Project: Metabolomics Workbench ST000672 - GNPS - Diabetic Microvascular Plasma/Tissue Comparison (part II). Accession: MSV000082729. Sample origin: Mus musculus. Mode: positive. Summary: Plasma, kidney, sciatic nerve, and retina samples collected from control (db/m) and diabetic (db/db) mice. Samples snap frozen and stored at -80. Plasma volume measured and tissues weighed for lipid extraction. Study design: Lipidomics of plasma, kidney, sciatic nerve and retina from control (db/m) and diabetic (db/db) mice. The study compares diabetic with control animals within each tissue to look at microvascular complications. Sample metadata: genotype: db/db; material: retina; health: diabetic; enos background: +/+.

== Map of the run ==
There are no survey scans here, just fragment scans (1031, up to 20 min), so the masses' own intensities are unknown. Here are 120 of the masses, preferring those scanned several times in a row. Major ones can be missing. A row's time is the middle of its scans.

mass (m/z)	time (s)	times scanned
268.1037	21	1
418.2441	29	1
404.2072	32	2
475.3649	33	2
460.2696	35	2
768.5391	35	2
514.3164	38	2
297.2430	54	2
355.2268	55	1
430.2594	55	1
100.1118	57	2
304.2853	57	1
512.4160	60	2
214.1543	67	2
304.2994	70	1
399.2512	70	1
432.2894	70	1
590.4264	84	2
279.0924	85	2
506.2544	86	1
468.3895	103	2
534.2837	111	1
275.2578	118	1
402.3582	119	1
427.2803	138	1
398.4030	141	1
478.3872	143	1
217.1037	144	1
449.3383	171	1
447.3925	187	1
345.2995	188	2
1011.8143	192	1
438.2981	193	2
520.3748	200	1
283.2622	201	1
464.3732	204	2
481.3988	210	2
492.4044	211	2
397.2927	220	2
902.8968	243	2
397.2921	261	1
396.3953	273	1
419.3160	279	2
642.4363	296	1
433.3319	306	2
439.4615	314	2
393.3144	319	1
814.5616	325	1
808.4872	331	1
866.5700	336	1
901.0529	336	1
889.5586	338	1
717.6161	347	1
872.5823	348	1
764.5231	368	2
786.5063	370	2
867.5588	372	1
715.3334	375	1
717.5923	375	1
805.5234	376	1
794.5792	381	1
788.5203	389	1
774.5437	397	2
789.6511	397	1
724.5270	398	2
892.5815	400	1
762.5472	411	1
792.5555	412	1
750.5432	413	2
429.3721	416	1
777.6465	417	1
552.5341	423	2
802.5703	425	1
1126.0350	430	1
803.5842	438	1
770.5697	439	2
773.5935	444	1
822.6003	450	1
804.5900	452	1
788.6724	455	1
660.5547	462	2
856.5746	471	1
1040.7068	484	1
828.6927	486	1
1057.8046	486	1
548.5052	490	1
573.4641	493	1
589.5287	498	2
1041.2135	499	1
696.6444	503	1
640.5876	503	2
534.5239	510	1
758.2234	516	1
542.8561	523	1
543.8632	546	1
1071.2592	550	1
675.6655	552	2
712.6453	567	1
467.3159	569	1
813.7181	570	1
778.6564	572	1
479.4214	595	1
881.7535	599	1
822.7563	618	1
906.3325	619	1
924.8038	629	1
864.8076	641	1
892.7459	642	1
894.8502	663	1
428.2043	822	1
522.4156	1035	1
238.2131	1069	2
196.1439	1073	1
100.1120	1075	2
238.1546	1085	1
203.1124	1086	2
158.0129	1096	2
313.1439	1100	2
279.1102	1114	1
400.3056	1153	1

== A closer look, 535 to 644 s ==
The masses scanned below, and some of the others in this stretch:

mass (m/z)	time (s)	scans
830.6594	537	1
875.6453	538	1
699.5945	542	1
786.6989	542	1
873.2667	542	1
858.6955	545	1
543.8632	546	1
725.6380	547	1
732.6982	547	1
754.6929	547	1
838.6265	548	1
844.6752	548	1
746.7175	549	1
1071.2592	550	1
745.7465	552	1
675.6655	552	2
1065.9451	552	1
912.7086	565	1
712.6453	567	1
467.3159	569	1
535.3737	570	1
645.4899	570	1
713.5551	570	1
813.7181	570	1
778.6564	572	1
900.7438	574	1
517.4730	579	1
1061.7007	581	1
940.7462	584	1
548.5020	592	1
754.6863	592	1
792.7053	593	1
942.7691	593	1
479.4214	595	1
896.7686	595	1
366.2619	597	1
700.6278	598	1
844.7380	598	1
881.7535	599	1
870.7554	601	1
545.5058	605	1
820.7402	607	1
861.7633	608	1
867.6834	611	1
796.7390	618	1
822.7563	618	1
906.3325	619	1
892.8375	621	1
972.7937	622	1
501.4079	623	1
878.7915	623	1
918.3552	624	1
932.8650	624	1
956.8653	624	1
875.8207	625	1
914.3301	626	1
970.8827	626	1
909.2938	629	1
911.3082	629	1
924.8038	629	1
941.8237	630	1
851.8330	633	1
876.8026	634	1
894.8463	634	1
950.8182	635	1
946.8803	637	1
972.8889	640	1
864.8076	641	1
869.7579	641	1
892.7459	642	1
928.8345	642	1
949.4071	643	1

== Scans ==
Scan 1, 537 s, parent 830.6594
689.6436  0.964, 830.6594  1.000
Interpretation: phosphatidylethanolamine; PE 42:1; C47H92NO8P; [M+H]+.
Annotated peaks: 830.6594: C47H93NO8P+ precursor; 689.6436: C45H85O4+

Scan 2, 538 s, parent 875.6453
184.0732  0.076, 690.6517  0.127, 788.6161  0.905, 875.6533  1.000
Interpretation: Tentative composition C50H93NaO8P+. This ion alone may not settle the call.

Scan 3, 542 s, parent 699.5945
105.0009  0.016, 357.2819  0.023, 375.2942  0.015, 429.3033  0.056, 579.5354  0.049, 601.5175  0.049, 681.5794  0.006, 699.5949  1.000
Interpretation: Likely inorganic or metal-containing ion.

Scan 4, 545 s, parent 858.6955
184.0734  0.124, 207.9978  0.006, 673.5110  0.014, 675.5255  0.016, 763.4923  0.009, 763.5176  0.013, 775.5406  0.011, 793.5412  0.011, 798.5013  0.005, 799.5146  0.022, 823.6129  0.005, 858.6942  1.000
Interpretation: Lipid: PC 41:1 (C49H96NO8P, [M+H]+). Sum composition; the individual chains are not resolved.
Annotated peaks: 858.6942: C49H97NO8P+ precursor; 184.0734: C5H15NO4P+

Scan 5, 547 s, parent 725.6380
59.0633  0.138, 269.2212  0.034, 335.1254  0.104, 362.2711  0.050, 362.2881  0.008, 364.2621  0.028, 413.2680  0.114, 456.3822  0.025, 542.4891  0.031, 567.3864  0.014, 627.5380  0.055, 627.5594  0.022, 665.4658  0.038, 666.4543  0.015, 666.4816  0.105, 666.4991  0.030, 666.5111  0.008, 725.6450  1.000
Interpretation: Tentative composition C43H85N2O6+. This ion alone may not settle the call.

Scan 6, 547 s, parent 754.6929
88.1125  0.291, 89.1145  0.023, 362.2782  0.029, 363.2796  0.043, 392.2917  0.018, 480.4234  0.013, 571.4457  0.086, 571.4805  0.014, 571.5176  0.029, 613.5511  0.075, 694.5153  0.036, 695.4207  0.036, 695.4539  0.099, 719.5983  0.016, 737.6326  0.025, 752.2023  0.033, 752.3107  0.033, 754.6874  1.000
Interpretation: Composition C46H92NO6+; not identified further. This scan alone may not settle the call.

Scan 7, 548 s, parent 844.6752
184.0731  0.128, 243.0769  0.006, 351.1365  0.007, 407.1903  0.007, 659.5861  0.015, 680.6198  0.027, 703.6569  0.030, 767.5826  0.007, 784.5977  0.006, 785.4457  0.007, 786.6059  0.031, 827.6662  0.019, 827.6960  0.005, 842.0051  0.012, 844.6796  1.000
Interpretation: Tentative composition C48H95NO8P+. This scan alone may not settle the call.
Annotated peaks: 844.6796: C48H95NO8P+ precursor; 786.6059: C44H85NO8P+; 680.6198: C42H82NO5+; 243.0769: C11H16O4P+; 184.0731: C5H15NO4P+

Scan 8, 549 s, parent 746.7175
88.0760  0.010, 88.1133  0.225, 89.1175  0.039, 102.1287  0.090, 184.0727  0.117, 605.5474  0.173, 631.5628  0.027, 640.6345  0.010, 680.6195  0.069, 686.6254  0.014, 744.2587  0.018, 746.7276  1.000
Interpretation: Low-mass fragments fit 102.1287 C6H16N+, 88.1133 C5H14N+. Formula: undetermined. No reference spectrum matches.

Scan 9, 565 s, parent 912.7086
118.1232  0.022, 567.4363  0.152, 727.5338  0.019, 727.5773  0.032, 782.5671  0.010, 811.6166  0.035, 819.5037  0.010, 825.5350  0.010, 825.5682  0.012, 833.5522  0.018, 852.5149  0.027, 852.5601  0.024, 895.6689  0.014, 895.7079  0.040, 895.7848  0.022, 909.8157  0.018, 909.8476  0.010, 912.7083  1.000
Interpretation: Tentative composition C59H94NO6+.

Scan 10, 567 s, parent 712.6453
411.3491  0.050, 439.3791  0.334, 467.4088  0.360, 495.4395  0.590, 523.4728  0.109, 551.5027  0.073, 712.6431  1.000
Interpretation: triacylglycerol; TG 40:0; C43H82O6; [M+NH4]+. Sum composition; the individual chains are not resolved.
Annotated peaks: 712.6431: C43H86NO6+ precursor; 551.5027: C35H67O4+; 523.4728: C33H63O4+; 495.4395: C31H59O4+; 467.4088: C29H55O4+; 439.3791: C27H51O4+; 411.3491: C25H47O4+

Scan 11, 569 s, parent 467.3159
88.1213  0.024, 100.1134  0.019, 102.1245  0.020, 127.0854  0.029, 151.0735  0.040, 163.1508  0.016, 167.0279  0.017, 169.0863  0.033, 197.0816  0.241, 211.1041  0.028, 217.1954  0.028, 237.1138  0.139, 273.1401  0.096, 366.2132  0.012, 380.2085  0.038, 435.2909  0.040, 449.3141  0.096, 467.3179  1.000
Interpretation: Mass differences fit CH4O to 435.2909. Low-mass fragments fit 100.1134 C6H14N+. Formula: undetermined. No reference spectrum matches.

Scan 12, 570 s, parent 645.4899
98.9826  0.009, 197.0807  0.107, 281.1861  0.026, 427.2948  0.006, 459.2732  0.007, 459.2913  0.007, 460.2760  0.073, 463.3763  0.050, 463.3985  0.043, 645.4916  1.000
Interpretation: Formula: undetermined. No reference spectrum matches.

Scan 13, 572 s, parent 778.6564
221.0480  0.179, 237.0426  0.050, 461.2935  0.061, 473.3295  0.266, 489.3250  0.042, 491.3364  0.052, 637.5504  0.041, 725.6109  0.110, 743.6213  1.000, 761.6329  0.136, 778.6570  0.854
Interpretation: Tentative composition C45H89NNaO7+. This ion alone may not settle the call.
Annotated peaks: 778.6570: C45H89NNaO7+ precursor; 761.6329: C45H86NaO7+

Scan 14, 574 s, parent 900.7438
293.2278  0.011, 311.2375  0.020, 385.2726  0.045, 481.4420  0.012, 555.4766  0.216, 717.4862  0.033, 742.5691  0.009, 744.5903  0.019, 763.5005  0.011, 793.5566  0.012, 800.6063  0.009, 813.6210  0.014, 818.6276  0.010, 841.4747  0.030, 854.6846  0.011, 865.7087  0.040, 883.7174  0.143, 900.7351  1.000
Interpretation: Mass differences fit NH3 to 883.7174, H2O + NH3 to 865.7087. Formula: undetermined. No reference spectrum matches.

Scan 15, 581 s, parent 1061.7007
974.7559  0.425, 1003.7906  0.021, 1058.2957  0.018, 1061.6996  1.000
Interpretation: Tentative composition C69H98KO6+.

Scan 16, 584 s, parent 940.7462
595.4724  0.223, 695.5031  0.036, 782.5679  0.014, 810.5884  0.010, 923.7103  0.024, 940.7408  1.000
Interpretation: Tentative composition C61H98NO6+.
Annotated peaks: 940.7408: C61H98NO6+ precursor; 923.7103: C61H95O6+; 782.5679: C51H76NO5+; 695.5031: C47H67O4+; 595.4724: C39H63O4+

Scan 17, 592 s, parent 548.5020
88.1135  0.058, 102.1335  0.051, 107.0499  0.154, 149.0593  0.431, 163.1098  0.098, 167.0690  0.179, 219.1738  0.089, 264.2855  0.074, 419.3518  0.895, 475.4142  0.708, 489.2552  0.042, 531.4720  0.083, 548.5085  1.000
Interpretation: Likely Irganox 1076, CCCCCCCCCCCCCCCCCCOC(=O)CCc1cc(C(C)(C)C)c(O)c(C(C)(C)C)c1 or a close isomer (C35H62O3, [M+NH4]+). Likely class: Fatty Acyls.
Annotated peaks: 548.5085: C35H66NO3+ precursor; 475.4142: C31H55O3+; 419.3518: C27H47O3+; 219.1738: C15H23O+; 149.0593: C9H9O2+; 107.0499: C7H7O+
Possible structures for C35H62O3 [M+NH4]+ (probability): Irganox 1076, CCCCCCCCCCCCCCCCCCOC(=O)CCc1cc(C(C)(C)C)c(O)c(C(C)(C)C)c1, p=0.38; octadecyl 3-(2,3-ditert-butyl-4-hydroxyphenyl)propanoate, CCCCCCCCCCCCCCCCCCOC(=O)CCc1ccc(O)c(C(C)(C)C)c1C(C)(C)C, p=0.03; other, p=0.59

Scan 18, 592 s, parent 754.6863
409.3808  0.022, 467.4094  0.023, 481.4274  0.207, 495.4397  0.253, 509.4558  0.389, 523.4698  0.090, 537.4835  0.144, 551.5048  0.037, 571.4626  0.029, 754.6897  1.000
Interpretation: Tentative composition C46H92NO6+.
Annotated peaks: 754.6897: C46H92NO6+ precursor; 551.5048: C35H67O4+; 523.4698: C33H63O4+; 509.4558: C32H61O4+; 495.4397: C31H59O4+; 481.4274: C30H57O4+; 467.4094: C29H55O4+; 409.3808: C30H49+

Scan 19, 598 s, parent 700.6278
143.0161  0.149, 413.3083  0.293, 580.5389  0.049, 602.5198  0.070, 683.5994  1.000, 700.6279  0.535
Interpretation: Tentatively octadecyl 3-(3-octadecoxy-3-oxopropyl)sulfanylpropanoate, CCCCCCCCCCCCCCCCCCOC(=O)CCSCCC(=O)OCCCCCCCCCCCCCCCCCC or a related isomer (C42H82O4S, [M+NH4]+).
Annotated peaks: 700.6279: C42H86NO4S+ precursor; 683.5994: C42H83O4S+; 602.5198: C35H72NO4S+; 143.0161: C6H7O2S+

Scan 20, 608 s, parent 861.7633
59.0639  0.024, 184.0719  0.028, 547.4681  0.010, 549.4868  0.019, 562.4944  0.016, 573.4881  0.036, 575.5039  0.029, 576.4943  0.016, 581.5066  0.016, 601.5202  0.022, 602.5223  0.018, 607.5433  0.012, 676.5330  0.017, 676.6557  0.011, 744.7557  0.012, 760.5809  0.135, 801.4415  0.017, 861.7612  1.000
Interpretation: Tentative composition C53H101N2O6+. This ion alone may not settle the call.

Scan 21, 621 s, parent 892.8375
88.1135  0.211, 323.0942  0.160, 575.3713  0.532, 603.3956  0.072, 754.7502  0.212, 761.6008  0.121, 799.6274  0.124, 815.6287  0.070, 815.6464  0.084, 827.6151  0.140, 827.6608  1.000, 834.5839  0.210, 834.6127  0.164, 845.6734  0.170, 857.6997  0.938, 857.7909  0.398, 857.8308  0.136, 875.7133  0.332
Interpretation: Tentative composition C56H110NO6+. This scan alone may not settle the call.

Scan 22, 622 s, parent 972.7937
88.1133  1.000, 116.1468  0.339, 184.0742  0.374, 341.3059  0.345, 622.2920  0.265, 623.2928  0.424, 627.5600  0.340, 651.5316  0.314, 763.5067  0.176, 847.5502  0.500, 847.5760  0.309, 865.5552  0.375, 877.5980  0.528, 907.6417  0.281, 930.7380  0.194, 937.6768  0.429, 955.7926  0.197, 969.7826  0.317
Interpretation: Low-mass fragments fit 88.1133 C5H14N+. Formula: undetermined. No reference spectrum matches.

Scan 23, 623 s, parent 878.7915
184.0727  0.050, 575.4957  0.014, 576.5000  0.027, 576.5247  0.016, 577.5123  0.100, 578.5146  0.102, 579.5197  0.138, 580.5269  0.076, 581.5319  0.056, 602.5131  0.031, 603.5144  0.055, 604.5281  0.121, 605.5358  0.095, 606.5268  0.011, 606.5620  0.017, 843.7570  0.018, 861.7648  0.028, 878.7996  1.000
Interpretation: Mass differences fit NH3 to 861.7648, H2O + NH3 to 843.7570. Formula: undetermined. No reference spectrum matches.

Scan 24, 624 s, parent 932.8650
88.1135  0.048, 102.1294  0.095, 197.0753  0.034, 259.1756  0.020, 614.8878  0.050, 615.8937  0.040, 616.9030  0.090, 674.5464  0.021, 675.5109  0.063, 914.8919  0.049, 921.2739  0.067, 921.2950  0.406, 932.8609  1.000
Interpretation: Tentative composition C59H114NO6+.

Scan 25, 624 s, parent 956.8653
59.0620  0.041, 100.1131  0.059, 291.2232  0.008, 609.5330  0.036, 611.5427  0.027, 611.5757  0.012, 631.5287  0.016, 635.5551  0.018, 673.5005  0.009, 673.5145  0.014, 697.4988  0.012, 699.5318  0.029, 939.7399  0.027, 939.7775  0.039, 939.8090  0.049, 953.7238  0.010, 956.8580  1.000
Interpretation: Tentative composition C61H114NO6+.

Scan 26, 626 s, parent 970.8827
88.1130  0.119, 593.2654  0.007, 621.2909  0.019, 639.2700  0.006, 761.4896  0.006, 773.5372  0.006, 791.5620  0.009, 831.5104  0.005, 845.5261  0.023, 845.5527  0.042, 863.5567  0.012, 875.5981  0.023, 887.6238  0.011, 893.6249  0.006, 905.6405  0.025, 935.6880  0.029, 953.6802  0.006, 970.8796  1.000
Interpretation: Tentative composition C62H116NO6+.

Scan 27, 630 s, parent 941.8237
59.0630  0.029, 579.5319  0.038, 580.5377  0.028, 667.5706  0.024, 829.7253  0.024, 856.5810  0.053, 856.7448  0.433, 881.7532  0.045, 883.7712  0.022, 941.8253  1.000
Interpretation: Tentative composition C59H109N2O6+. This ion alone may not settle the call.
Annotated peaks: 941.8253: C59H109N2O6+ precursor; 883.7712: C57H103O6+; 856.7448: C54H98NO6+; 829.7253: C53H97O6+; 667.5706: C44H75O4+; 579.5319: C37H71O4+

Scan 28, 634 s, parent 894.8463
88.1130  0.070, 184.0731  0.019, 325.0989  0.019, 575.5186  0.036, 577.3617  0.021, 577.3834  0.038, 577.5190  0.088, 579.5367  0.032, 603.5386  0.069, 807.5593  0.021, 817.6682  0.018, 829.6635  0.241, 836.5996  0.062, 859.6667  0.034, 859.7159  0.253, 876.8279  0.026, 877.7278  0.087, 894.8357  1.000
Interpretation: Tentative composition C56H112NO6+.

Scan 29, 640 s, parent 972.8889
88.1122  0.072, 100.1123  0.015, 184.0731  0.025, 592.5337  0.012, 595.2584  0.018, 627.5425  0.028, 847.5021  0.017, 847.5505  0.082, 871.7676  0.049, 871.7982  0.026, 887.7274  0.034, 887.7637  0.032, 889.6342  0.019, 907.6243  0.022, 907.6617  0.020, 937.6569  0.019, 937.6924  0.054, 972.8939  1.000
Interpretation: Low-mass fragments fit 100.1123 C6H14N+, 88.1122 C5H14N+. Formula: undetermined. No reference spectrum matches.

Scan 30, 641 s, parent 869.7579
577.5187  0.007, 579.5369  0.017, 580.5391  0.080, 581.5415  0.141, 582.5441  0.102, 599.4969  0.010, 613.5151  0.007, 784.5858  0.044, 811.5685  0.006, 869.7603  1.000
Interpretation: Composition C54H102NaO6+; not identified further. This ion alone may not settle the call.

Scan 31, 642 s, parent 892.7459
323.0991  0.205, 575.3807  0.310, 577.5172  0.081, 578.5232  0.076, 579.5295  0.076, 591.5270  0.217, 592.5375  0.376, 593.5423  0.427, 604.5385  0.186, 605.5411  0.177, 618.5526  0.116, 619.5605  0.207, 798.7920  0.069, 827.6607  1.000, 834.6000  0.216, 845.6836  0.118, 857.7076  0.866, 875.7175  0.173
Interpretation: Mass differences fit NH3 to 875.7175, H2O + NH3 to 857.7076. Formula: undetermined. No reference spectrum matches.

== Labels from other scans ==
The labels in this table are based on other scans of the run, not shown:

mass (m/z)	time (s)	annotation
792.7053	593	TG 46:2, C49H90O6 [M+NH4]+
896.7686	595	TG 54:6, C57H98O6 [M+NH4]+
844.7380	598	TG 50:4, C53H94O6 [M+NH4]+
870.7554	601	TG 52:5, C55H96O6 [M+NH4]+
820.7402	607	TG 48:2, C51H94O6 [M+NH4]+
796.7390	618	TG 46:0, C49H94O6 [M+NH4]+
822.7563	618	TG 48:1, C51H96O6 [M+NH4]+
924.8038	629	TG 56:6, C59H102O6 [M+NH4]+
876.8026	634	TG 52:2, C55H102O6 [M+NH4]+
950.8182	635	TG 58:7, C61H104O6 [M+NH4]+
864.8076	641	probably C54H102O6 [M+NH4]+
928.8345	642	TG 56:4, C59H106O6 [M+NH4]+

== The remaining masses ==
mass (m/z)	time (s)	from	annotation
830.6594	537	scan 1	PE 42:1, C47H92NO8P [M+H]+
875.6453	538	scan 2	tentatively C50H93NaO8P+
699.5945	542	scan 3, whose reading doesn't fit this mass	unknown
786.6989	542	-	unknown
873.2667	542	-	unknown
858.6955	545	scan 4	PC 41:1, C49H96NO8P [M+H]+
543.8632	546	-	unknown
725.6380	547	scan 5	tentatively C43H85N2O6+
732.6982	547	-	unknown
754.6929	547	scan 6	probably C46H92NO6+
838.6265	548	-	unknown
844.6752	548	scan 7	tentatively C48H95NO8P+
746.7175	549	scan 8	unknown
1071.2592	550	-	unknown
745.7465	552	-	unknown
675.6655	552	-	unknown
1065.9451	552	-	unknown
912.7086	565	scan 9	tentatively C59H94NO6+
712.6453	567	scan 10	TG 40:0, C43H82O6 [M+NH4]+
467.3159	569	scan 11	unknown
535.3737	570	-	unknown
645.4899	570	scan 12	unknown
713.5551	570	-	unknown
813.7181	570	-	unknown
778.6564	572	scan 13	tentatively C45H89NNaO7+
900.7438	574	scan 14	unknown
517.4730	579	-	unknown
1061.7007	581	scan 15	tentatively C69H98KO6+
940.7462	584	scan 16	tentatively C61H98NO6+
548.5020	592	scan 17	likely Irganox 1076 or an isomer, C35H62O3 [M+NH4]+, usually a lab contaminant
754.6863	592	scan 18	tentatively C46H92NO6+
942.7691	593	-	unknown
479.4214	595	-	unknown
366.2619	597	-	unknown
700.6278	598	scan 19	tentatively octadecyl 3-(3-octadecoxy-3-oxopropyl)sulfanylpropanoate or an isomer, C42H82O4S [M+NH4]+, usually a lab contaminant
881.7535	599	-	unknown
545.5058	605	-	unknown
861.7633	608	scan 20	tentatively C53H101N2O6+
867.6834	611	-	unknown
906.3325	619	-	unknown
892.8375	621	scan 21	tentatively C56H110NO6+
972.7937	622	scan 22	unknown
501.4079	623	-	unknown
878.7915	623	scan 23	unknown
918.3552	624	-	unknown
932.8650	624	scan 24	tentatively C59H114NO6+
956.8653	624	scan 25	tentatively C61H114NO6+
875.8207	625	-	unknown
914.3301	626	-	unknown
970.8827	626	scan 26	tentatively C62H116NO6+
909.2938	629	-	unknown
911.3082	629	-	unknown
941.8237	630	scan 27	tentatively C59H109N2O6+
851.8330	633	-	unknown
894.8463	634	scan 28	tentatively C56H112NO6+
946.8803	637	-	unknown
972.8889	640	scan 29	unknown
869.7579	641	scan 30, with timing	probably [M+Na]+ of the molecule that gives 864.8076 (C54H102O6)
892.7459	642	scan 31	unknown
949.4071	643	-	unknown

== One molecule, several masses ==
- At 641 s, 2 masses probably come from one molecule, C54H102O6: 864.8076 [M+NH4]+ and 869.7579 [M+Na]+.